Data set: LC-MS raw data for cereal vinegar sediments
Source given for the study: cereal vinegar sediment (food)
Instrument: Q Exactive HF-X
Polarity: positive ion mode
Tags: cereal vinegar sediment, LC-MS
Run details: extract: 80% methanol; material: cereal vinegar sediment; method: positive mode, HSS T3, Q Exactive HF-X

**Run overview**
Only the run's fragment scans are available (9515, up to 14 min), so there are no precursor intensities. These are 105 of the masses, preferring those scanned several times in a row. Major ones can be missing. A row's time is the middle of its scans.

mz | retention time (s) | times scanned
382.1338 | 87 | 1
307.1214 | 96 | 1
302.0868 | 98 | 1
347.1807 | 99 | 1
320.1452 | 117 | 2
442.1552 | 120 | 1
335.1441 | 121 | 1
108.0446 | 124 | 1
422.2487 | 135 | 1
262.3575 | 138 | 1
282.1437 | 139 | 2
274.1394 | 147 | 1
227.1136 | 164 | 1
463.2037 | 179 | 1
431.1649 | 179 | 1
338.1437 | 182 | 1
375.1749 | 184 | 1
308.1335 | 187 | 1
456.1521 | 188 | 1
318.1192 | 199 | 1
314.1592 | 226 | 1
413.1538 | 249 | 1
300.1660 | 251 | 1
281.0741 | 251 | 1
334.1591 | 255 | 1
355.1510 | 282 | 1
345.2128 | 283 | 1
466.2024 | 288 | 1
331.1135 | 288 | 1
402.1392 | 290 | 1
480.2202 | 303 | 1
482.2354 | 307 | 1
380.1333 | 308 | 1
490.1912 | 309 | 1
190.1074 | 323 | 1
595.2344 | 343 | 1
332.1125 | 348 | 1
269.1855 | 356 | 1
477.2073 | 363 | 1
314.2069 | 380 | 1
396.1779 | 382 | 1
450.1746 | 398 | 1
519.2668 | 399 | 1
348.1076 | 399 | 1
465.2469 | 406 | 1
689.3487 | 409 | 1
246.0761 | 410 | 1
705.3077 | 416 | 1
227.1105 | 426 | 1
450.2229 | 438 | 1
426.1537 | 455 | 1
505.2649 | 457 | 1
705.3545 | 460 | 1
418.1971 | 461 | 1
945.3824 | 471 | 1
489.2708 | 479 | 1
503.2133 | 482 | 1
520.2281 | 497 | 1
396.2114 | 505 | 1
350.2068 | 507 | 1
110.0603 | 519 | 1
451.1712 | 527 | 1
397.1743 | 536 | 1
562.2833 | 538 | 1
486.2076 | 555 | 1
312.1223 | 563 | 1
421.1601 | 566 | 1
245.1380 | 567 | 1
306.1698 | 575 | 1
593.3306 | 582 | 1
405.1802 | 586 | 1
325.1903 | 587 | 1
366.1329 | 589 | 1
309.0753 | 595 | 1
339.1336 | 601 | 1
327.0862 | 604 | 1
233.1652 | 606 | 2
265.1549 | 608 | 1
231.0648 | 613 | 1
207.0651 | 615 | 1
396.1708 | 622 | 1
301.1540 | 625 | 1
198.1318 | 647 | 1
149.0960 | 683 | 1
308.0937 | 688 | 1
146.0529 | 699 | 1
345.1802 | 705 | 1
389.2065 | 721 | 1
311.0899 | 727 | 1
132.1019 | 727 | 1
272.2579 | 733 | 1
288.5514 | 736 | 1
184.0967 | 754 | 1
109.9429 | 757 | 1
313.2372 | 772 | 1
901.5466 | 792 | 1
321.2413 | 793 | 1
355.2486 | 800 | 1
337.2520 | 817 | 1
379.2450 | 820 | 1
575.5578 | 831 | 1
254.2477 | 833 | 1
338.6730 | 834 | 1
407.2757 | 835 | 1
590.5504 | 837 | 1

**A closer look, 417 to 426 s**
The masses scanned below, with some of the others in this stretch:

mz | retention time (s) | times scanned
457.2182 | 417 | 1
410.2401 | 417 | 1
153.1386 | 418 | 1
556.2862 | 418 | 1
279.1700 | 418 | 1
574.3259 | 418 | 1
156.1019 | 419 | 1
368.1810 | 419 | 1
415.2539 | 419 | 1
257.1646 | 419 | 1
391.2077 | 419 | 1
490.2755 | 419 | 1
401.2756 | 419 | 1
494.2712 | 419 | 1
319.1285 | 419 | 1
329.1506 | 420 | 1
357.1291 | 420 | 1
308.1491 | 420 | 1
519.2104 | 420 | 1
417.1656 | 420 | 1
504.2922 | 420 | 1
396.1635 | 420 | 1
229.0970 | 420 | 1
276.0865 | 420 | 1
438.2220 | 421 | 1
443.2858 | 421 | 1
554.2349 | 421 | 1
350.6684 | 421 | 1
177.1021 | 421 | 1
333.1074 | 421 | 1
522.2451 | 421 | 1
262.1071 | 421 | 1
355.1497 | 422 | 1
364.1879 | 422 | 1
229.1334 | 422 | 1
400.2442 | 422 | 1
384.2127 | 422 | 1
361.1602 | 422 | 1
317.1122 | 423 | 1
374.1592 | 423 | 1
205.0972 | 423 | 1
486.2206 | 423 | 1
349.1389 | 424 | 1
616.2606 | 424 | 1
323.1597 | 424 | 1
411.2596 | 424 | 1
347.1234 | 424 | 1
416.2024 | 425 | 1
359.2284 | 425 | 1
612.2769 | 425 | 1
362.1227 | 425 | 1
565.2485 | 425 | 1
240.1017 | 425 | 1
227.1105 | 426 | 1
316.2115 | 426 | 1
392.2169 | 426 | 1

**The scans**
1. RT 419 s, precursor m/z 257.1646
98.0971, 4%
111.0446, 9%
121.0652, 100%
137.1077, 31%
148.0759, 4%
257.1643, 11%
Composition C16H21N2O+; not identified further. Confidence 1.00.
Peaks:
- 257.1643: C16H21N2O+ precursor
- 148.0759: C9H10NO+
- 137.1077: C8H13N2+
- 121.0652: C8H9O+

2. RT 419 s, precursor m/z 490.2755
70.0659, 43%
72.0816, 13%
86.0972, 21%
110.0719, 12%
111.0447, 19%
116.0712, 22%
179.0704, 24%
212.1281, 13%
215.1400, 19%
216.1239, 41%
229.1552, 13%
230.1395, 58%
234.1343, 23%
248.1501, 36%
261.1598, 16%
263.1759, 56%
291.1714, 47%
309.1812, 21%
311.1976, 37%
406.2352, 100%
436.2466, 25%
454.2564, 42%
C22H40N3O9+; most likely C22H39N3O9 as [M+H]+. No structure assigned. Confidence 0.97. Likely class: Carboxylic acids and derivatives.
Peaks:
- 454.2564: C22H36N3O7+
- 436.2466: C22H34N3O6+
- 406.2352: C21H32N3O5+
- 311.1976: C16H27N2O4+
- 309.1812: C16H25N2O4+
- 263.1759: C15H23N2O2+
- 248.1501: C11H22NO5+
- 234.1343: C10H20NO5+
- 230.1395: C11H20NO4+
- 229.1552: C11H21N2O3+
- 216.1239: C10H18NO4+
- 215.1400: C10H19N2O3+
- 212.1281: C11H18NO3+
- 179.0704: C10H11O3+
- 116.0712: C5H10NO2+
- 111.0447: C6H7O2+
- 110.0719: C5H8N3+
- 86.0972: C5H12N+
- 72.0816: C4H10N+
- 70.0659: C4H8N+

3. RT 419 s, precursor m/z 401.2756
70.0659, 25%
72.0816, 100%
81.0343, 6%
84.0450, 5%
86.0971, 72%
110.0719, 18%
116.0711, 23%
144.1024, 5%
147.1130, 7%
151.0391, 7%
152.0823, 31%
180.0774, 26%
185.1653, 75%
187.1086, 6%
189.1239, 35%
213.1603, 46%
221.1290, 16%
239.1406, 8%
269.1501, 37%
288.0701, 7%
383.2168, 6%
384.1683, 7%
C19H37N4O5+; most likely C19H36N4O5 as [M+H]+. No structure assigned. Confidence 0.92.
Peaks:
- 269.1501: C13H21N2O4+
- 239.1406: C12H19N2O3+
- 213.1603: C11H21N2O2+
- 189.1239: C8H17N2O3+
- 187.1086: C8H15N2O3+
- 185.1653: C10H21N2O+
- 180.0774: C8H10N3O2+
- 152.0823: C7H10N3O+
- 151.0391: C8H7O3+
- 147.1130: C6H15N2O2+
- 144.1024: C7H14NO2+
- 116.0711: C5H10NO2+
- 110.0719: C5H8N3+
- 86.0971: C5H12N+
- 84.0450: C4H6NO+
- 81.0343: C5H5O+
- 72.0816: C4H10N+
- 70.0659: C4H8N+

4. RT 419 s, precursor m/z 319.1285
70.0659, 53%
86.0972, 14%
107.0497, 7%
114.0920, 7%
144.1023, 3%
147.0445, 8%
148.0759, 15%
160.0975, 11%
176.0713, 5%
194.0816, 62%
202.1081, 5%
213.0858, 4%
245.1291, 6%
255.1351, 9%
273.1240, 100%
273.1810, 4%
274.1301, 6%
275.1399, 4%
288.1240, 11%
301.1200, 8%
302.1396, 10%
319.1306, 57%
C16H19N2O5+; most likely C16H18N2O5 as [M+H]+. No structure assigned. Confidence 0.85.
Peaks:
- 319.1306: C16H19N2O5+ precursor
- 301.1200: C16H17N2O4+
- 273.1240: C15H17N2O3+
- 245.1291: C14H17N2O2+
- 194.0816: C10H12NO3+
- 176.0713: C10H10NO2+
- 160.0975: C7H14NO3+
- 148.0759: C9H10NO+
- 147.0445: C9H7O2+
- 114.0920: C6H12NO+
- 107.0497: C7H7O+
- 86.0972: C5H12N+
- 70.0659: C4H8N+

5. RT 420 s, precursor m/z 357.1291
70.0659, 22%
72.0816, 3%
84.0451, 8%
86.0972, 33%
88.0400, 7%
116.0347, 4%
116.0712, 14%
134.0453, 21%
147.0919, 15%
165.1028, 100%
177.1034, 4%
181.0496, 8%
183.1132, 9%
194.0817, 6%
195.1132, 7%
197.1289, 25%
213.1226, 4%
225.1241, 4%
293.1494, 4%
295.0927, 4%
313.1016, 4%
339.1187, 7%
Tentative composition C15H21N2O8+. Confidence 0.56.
Peaks:
- 197.1289: C10H17N2O2+
- 195.1132: C10H15N2O2+
- 194.0817: C10H12NO3+
- 183.1132: C9H15N2O2+
- 181.0496: C9H9O4+
- 165.1028: C9H13N2O+
- 147.0919: C9H11N2+
- 134.0453: C4H8NO4+
- 116.0712: C5H10NO2+
- 116.0347: C4H6NO3+
- 88.0400: C3H6NO2+
- 86.0972: C5H12N+
- 84.0451: C4H6NO+
- 70.0659: C4H8N+

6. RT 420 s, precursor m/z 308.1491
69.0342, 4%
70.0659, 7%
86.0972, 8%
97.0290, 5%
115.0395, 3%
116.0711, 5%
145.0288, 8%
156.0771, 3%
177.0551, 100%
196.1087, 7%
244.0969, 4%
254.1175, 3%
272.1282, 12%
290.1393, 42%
C16H22NO5+; most likely C16H21NO5 as [M+H]+. No structure assigned. Confidence 0.96.
Peaks:
- 290.1393: C16H20NO4+
- 177.0551: C10H9O3+
- 145.0288: C9H5O2+
- 116.0711: C5H10NO2+
- 97.0290: C5H5O2+
- 86.0972: C5H12N+
- 70.0659: C4H8N+
- 69.0342: C4H5O+

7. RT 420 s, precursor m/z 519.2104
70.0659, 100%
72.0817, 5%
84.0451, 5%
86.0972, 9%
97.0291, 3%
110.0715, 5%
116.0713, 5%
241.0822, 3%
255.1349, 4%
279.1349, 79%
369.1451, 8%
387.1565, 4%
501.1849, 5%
Fragments with one fitting formula: 86.0972 C5H12N+, 70.0659 C4H8N+. Commonly read as 70.0659 (proline immonium), though other structures fit. No confident formula. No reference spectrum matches.

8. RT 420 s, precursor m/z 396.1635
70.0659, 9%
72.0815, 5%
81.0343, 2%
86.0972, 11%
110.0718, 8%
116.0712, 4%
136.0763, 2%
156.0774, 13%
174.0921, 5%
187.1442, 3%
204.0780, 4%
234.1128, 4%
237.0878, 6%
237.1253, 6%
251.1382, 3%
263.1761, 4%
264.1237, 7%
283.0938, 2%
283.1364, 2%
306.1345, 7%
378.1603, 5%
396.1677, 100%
Neutral losses: C5H8O4 to 264.1237, C6H10O5 to 234.1128. Fragments with one fitting formula: 156.0774 C6H10N3O2+, 136.0763 C8H10NO+, 116.0712 C5H10NO2+, 110.0718 C5H8N3+, 86.0972 C5H12N+, 81.0343 C5H5O+, 72.0815 C4H10N+, 70.0659 C4H8N+. Commonly read as 136.0763 (tyrosine immonium), 110.0718 (histidine immonium), 86.0972 (leucine or isoleucine immonium), though other structures fit. No confident formula. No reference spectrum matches.

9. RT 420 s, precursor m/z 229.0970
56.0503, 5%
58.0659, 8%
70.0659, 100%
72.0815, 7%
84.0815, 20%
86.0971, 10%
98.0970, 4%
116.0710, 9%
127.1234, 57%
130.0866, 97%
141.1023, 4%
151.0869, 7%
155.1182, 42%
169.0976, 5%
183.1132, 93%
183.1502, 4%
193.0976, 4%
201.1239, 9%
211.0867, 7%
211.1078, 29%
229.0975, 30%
Composition C13H13N2O2+; not identified further. This ion alone may not settle the call. Much of the strong signal is not assigned to this ion.

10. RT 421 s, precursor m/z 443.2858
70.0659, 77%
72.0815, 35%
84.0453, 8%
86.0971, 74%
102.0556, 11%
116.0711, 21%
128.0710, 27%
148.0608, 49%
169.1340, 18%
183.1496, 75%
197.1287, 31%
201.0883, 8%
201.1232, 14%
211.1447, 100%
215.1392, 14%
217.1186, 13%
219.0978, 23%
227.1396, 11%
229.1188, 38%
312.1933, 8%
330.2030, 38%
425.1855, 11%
C21H39N4O6+; most likely C21H38N4O6 as [M+H]+. No structure assigned. Confidence 0.97.
Peaks:
- 330.2030: C15H28N3O5+
- 312.1933: C15H26N3O4+
- 229.1188: C10H17N2O4+
- 227.1396: C11H19N2O3+
- 219.0978: C8H15N2O5+
- 217.1186: C9H17N2O4+
- 215.1392: C10H19N2O3+
- 211.1447: C11H19N2O2+
- 201.0883: C8H13N2O4+
- 197.1287: C10H17N2O2+
- 183.1496: C10H19N2O+
- 169.1340: C9H17N2O+
- 148.0608: C5H10NO4+
- 128.0710: C6H10NO2+
- 116.0711: C5H10NO2+
- 102.0556: C4H8NO2+
- 86.0971: C5H12N+
- 84.0453: C4H6NO+
- 72.0815: C4H10N+
- 70.0659: C4H8N+

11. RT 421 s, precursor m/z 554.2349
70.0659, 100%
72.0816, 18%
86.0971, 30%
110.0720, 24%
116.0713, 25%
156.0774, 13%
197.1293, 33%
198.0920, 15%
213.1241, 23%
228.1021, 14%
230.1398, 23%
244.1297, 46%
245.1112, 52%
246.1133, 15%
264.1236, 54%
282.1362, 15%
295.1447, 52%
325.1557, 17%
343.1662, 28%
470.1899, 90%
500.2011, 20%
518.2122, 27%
C25H36N3O11+; most likely C25H35N3O11 as [M+H]+. No structure assigned. Confidence 0.96.
Peaks:
- 500.2011: C22H32N2O11+•
- 470.1899: C21H30N2O10+•
- 343.1662: C19H23N2O4+
- 325.1557: C19H21N2O3+
- 295.1447: C18H19N2O2+
- 264.1236: C14H18NO4+
- 244.1297: C10H18N3O4+
- 230.1398: C11H20NO4+
- 228.1021: C14H14NO2+
- 213.1241: C10H17N2O3+
- 198.0920: C13H12NO+
- 197.1293: C10H17N2O2+
- 156.0774: C6H10N3O2+
- 116.0713: C5H10NO2+
- 110.0720: C5H8N3+
- 86.0971: C5H12N+
- 72.0816: C4H10N+
- 70.0659: C4H8N+

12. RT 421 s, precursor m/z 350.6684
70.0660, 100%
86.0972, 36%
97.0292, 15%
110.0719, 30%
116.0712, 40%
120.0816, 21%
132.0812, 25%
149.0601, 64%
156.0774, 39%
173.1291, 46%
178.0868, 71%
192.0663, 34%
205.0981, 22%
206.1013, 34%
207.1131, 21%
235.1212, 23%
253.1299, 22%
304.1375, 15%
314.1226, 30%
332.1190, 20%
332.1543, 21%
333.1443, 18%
Fragments with one fitting formula: 132.0812 C9H10N+, 120.0816 C8H10N+, 116.0712 C5H10NO2+, 110.0719 C5H8N3+, 97.0292 C5H5O2+, 86.0972 C5H12N+, 70.0660 C4H8N+. Commonly read as 120.0816 (phenylalanine immonium), 110.0719 (histidine immonium), 86.0972 (leucine or isoleucine immonium), though other structures fit. No confident formula. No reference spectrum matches.

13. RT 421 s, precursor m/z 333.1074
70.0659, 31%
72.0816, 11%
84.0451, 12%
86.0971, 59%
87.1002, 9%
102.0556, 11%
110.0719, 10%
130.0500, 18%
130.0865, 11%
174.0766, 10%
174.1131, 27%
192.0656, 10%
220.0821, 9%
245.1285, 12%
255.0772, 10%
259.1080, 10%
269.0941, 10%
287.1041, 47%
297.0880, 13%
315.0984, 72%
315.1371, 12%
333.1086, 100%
C16H17N2O6+ fits the precursor's mass; [M+H]+ of C16H16N2O6. Structure not assigned.
Peaks:
- 333.1086: C16H17N2O6+ precursor
- 315.0984: C16H15N2O5+
- 297.0880: C16H13N2O4+
- 287.1041: C15H15N2O4+
- 269.0941: C15H13N2O3+
- 259.1080: C14H15N2O3+
- 255.0772: C14H11N2O3+
- 192.0656: C10H10NO3+
- 174.0766: C7H12NO4+
- 130.0865: C6H12NO2+
- 130.0500: C5H8NO3+
- 102.0556: C4H8NO2+
- 84.0451: C4H6NO+
- 72.0816: C4H10N+
- 70.0659: C4H8N+

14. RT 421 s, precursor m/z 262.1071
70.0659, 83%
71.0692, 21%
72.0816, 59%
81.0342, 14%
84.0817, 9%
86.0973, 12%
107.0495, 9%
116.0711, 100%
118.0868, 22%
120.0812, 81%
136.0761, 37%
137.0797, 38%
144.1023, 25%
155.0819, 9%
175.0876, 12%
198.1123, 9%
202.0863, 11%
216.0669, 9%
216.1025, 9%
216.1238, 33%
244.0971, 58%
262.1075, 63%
Composition C14H16NO4+; not identified further. Confidence 0.99.
Peaks:
- 262.1075: C14H16NO4+ precursor
- 244.0971: C14H14NO3+
- 216.1025: C13H14NO2+
- 216.0669: C12H10NO3+
- 202.0863: C12H12NO2+
- 136.0761: C8H10NO+
- 120.0812: C8H10N+
- 116.0711: C5H10NO2+
- 107.0495: C7H7O+
- 84.0817: C5H10N+
- 81.0342: C5H5O+
- 72.0816: C4H10N+
- 70.0659: C4H8N+

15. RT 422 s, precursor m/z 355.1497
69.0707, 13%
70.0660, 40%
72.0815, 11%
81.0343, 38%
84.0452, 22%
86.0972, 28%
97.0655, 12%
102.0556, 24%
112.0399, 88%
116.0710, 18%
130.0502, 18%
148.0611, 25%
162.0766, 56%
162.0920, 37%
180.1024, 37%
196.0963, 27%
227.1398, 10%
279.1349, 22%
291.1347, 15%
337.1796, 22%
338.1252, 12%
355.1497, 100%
C16H23N2O7+; most likely C16H22N2O7 as [M+H]+. No structure assigned. Confidence 0.87.
Peaks:
- 355.1497: C16H23N2O7+ precursor
- 338.1252: C16H20NO7+
- 291.1347: C15H19N2O4+
- 279.1349: C14H19N2O4+
- 227.1398: C11H19N2O3+
- 180.1024: C10H14NO2+
- 162.0920: C10H12NO+
- 162.0766: C6H12NO4+
- 148.0611: C5H10NO4+
- 130.0502: C5H8NO3+
- 116.0710: C5H10NO2+
- 112.0399: C5H6NO2+
- 102.0556: C4H8NO2+
- 97.0655: C6H9O+
- 86.0972: C5H12N+
- 84.0452: C4H6NO+
- 81.0343: C5H5O+
- 72.0815: C4H10N+
- 70.0660: C4H8N+
- 69.0707: C5H9+

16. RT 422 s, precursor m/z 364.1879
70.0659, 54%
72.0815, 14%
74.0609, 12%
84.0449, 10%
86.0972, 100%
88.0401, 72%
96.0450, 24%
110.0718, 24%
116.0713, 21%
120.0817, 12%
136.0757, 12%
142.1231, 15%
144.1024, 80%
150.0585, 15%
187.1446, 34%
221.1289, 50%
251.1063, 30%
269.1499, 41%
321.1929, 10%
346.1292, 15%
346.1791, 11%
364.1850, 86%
Neutral losses: H2O to 346.1791. Fragments with one fitting formula: 144.1024 C7H14NO2+, 142.1231 C8H16NO+, 120.0817 C8H10N+, 116.0713 C5H10NO2+, 110.0718 C5H8N3+, 96.0450 C5H6NO+, 88.0401 C3H6NO2+, 86.0972 C5H12N+, 84.0449 C4H6NO+, 74.0609 C3H8NO+, 72.0815 C4H10N+, 70.0659 C4H8N+. Commonly read as 110.0718 (histidine immonium), 86.0972 (leucine or isoleucine immonium), 70.0659 (proline immonium), though other structures fit. No confident formula. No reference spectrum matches.

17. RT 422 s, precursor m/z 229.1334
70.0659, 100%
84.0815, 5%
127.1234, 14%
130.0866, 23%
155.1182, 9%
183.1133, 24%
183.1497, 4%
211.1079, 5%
C14H17N2O+; most likely C14H16N2O as [M+H]+. No structure assigned. Confidence 0.85.
Possible structures (probability):
- 0.06 Nefiracetam, Cc1cccc(C)c1NC(=O)CN1CCCC1=O as [M+H-H2O]+
- 0.05 (2-methyl-1H-indol-3-yl)-pyrrolidin-2-ylmethanone, Cc1[nH]c2ccccc2c1C(=O)C1CCCN1 as [M+H]+
- 0.89 none of these
Peaks:
- 84.0815: C5H10N+
- 70.0659: C4H8N+

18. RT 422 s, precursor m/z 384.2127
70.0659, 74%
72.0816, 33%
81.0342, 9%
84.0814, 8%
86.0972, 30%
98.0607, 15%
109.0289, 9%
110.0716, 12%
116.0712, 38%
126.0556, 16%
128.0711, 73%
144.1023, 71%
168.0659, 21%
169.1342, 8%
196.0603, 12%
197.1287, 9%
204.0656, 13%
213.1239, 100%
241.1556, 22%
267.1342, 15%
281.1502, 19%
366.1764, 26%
C18H30N3O6+; most likely C18H29N3O6 as [M+H]+. No structure assigned. Confidence 0.96.
Possible structures for C18H29N3O6 [M+H]+ (probability):
- 0.10 CC(O)C(=O)NC(C(=O)N1CCCC1C(=O)N1CCCC1C(=O)O)C(C)C (in silico)
- 0.90 none of these
Peaks:
- 281.1502: C14H21N2O4+
- 267.1342: C13H19N2O4+
- 241.1556: C12H21N2O3+
- 213.1239: C10H17N2O3+
- 204.0656: C11H10NO3+
- 197.1287: C10H17N2O2+
- 196.0603: C9H10NO4+
- 169.1342: C9H17N2O+
- 168.0659: C8H10NO3+
- 144.1023: C7H14NO2+
- 128.0711: C6H10NO2+
- 126.0556: C6H8NO2+
- 116.0712: C5H10NO2+
- 110.0716: C5H8N3+
- 109.0289: C6H5O2+
- 98.0607: C5H8NO+
- 86.0972: C5H12N+
- 84.0814: C5H10N+
- 81.0342: C5H5O+
- 72.0816: C4H10N+
- 70.0659: C4H8N+

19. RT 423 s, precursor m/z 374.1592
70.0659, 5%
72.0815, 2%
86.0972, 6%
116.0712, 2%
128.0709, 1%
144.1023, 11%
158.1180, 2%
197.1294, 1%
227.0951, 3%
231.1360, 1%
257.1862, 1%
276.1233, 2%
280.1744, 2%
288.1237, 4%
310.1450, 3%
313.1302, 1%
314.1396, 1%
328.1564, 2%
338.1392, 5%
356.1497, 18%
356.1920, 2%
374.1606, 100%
C20H24NO6+; most likely C20H23NO6 as [M+H]+. No structure assigned. Confidence 0.83.
Possible structures for C20H23NO6 [M+H]+ (probability):
- 0.30 CCCCC1OC(CC(=O)O)Cc2cc3c(c(O)c21)C(=O)C=C(NC)C3=O
- 0.16 CC1(O)Cc2c(O)c3c(c(O)c2CC1(C)O)C(=O)C(N1CCCC1)=CC3=O
- 0.13 CC1(O)CC2=C(CC1O)C(=O)c1c(O)cc(N3CCCCC3)c(O)c1C2=O
- 0.41 none of these
Peaks:
- 374.1606: C20H24NO6+ precursor
- 356.1497: C20H22NO5+
- 338.1392: C20H20NO4+
- 328.1564: C19H22NO4+
- 314.1396: C18H20NO4+
- 310.1450: C19H20NO3+
- 288.1237: C16H18NO4+
- 276.1233: C15H18NO4+
- 227.0951: C14H13NO2+•
- 158.1180: C8H16NO2+
- 144.1023: C7H14NO2+
- 128.0709: C6H10NO2+
- 116.0712: C5H10NO2+
- 86.0972: C5H12N+
- 72.0815: C4H10N+
- 70.0659: C4H8N+

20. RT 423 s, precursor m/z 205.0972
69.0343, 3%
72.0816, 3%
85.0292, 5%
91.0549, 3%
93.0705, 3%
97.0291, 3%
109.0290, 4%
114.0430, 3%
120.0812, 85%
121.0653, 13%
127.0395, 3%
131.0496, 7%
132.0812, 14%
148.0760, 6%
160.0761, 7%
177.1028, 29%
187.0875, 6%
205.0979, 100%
Composition C11H13N2O2+; not identified further. Confidence 1.00.
Peaks:
- 205.0979: C11H13N2O2+ precursor
- 187.0875: C11H11N2O+
- 177.1028: C10H13N2O+
- 160.0761: C10H10NO+
- 148.0760: C9H10NO+
- 132.0812: C9H10N+
- 131.0496: C9H7O+
- 121.0653: C8H9O+
- 120.0812: C8H10N+
- 109.0290: C6H5O2+
- 85.0292: C4H5O2+

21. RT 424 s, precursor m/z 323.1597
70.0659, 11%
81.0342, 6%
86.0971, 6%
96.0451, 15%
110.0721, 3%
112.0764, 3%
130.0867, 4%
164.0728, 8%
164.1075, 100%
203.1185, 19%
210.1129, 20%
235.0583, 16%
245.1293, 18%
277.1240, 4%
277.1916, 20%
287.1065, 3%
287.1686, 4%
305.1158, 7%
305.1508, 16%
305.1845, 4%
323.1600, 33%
C16H23N2O5+; most likely C16H22N2O5 as [M+H]+. No structure assigned. Confidence 0.86.
Peaks:
- 323.1600: C16H23N2O5+ precursor
- 305.1508: C16H21N2O4+
- 245.1293: C14H17N2O2+
- 210.1129: C11H16NO3+
- 203.1185: C12H15N2O+
- 164.1075: C10H14NO+
- 130.0867: C6H12NO2+
- 96.0451: C5H6NO+
- 86.0971: C5H12N+
- 81.0342: C5H5O+
- 70.0659: C4H8N+

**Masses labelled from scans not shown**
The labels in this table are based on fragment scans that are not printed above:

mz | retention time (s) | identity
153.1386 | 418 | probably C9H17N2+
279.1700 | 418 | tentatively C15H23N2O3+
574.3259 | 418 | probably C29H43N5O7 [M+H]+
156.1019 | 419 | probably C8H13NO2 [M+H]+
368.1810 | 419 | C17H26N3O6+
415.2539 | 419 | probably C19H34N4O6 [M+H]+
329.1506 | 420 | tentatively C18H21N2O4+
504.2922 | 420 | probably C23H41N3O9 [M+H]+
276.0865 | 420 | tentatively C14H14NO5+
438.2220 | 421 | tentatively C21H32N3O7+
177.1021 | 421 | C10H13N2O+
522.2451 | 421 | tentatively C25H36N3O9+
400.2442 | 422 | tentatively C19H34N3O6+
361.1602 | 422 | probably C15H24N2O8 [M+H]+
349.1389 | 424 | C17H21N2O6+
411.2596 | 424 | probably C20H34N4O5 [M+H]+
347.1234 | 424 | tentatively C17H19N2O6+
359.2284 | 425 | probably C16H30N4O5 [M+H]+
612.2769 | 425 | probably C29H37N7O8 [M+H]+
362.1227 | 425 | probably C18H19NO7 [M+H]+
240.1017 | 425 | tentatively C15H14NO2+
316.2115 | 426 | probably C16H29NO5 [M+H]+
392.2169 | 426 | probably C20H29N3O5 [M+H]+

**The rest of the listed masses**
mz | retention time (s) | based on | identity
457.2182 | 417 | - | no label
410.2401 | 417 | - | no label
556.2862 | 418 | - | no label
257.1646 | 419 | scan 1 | C16H21N2O+
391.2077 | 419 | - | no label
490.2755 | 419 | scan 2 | probably C22H39N3O9 [M+H]+
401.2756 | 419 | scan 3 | probably C19H36N4O5 [M+H]+
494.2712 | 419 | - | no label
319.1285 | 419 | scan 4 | probably C16H18N2O5 [M+H]+
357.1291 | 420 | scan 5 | tentatively C15H21N2O8+
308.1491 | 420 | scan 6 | probably C16H21NO5 [M+H]+
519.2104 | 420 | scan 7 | no label
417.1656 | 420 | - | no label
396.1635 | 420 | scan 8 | no label
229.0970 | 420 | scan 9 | probably C13H13N2O2+ (the spectrum may be mixed)
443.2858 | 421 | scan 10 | probably C21H38N4O6 [M+H]+
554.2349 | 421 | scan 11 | probably C25H35N3O11 [M+H]+
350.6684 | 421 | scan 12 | no label
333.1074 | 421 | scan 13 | probably C16H16N2O6 [M+H]+
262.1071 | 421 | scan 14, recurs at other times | C14H16NO4+ (perhaps background, or a peak's tail)
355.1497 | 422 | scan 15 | probably C16H22N2O7 [M+H]+
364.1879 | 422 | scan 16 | no label
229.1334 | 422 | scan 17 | probably C14H16N2O [M+H]+
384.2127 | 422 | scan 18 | probably C18H29N3O6 [M+H]+
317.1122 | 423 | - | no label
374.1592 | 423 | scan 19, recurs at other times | probably C20H23NO6 [M+H]+ (perhaps background, or a peak's tail)
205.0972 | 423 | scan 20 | C11H13N2O2+
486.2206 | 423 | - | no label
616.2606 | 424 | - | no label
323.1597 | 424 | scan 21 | probably C16H22N2O5 [M+H]+
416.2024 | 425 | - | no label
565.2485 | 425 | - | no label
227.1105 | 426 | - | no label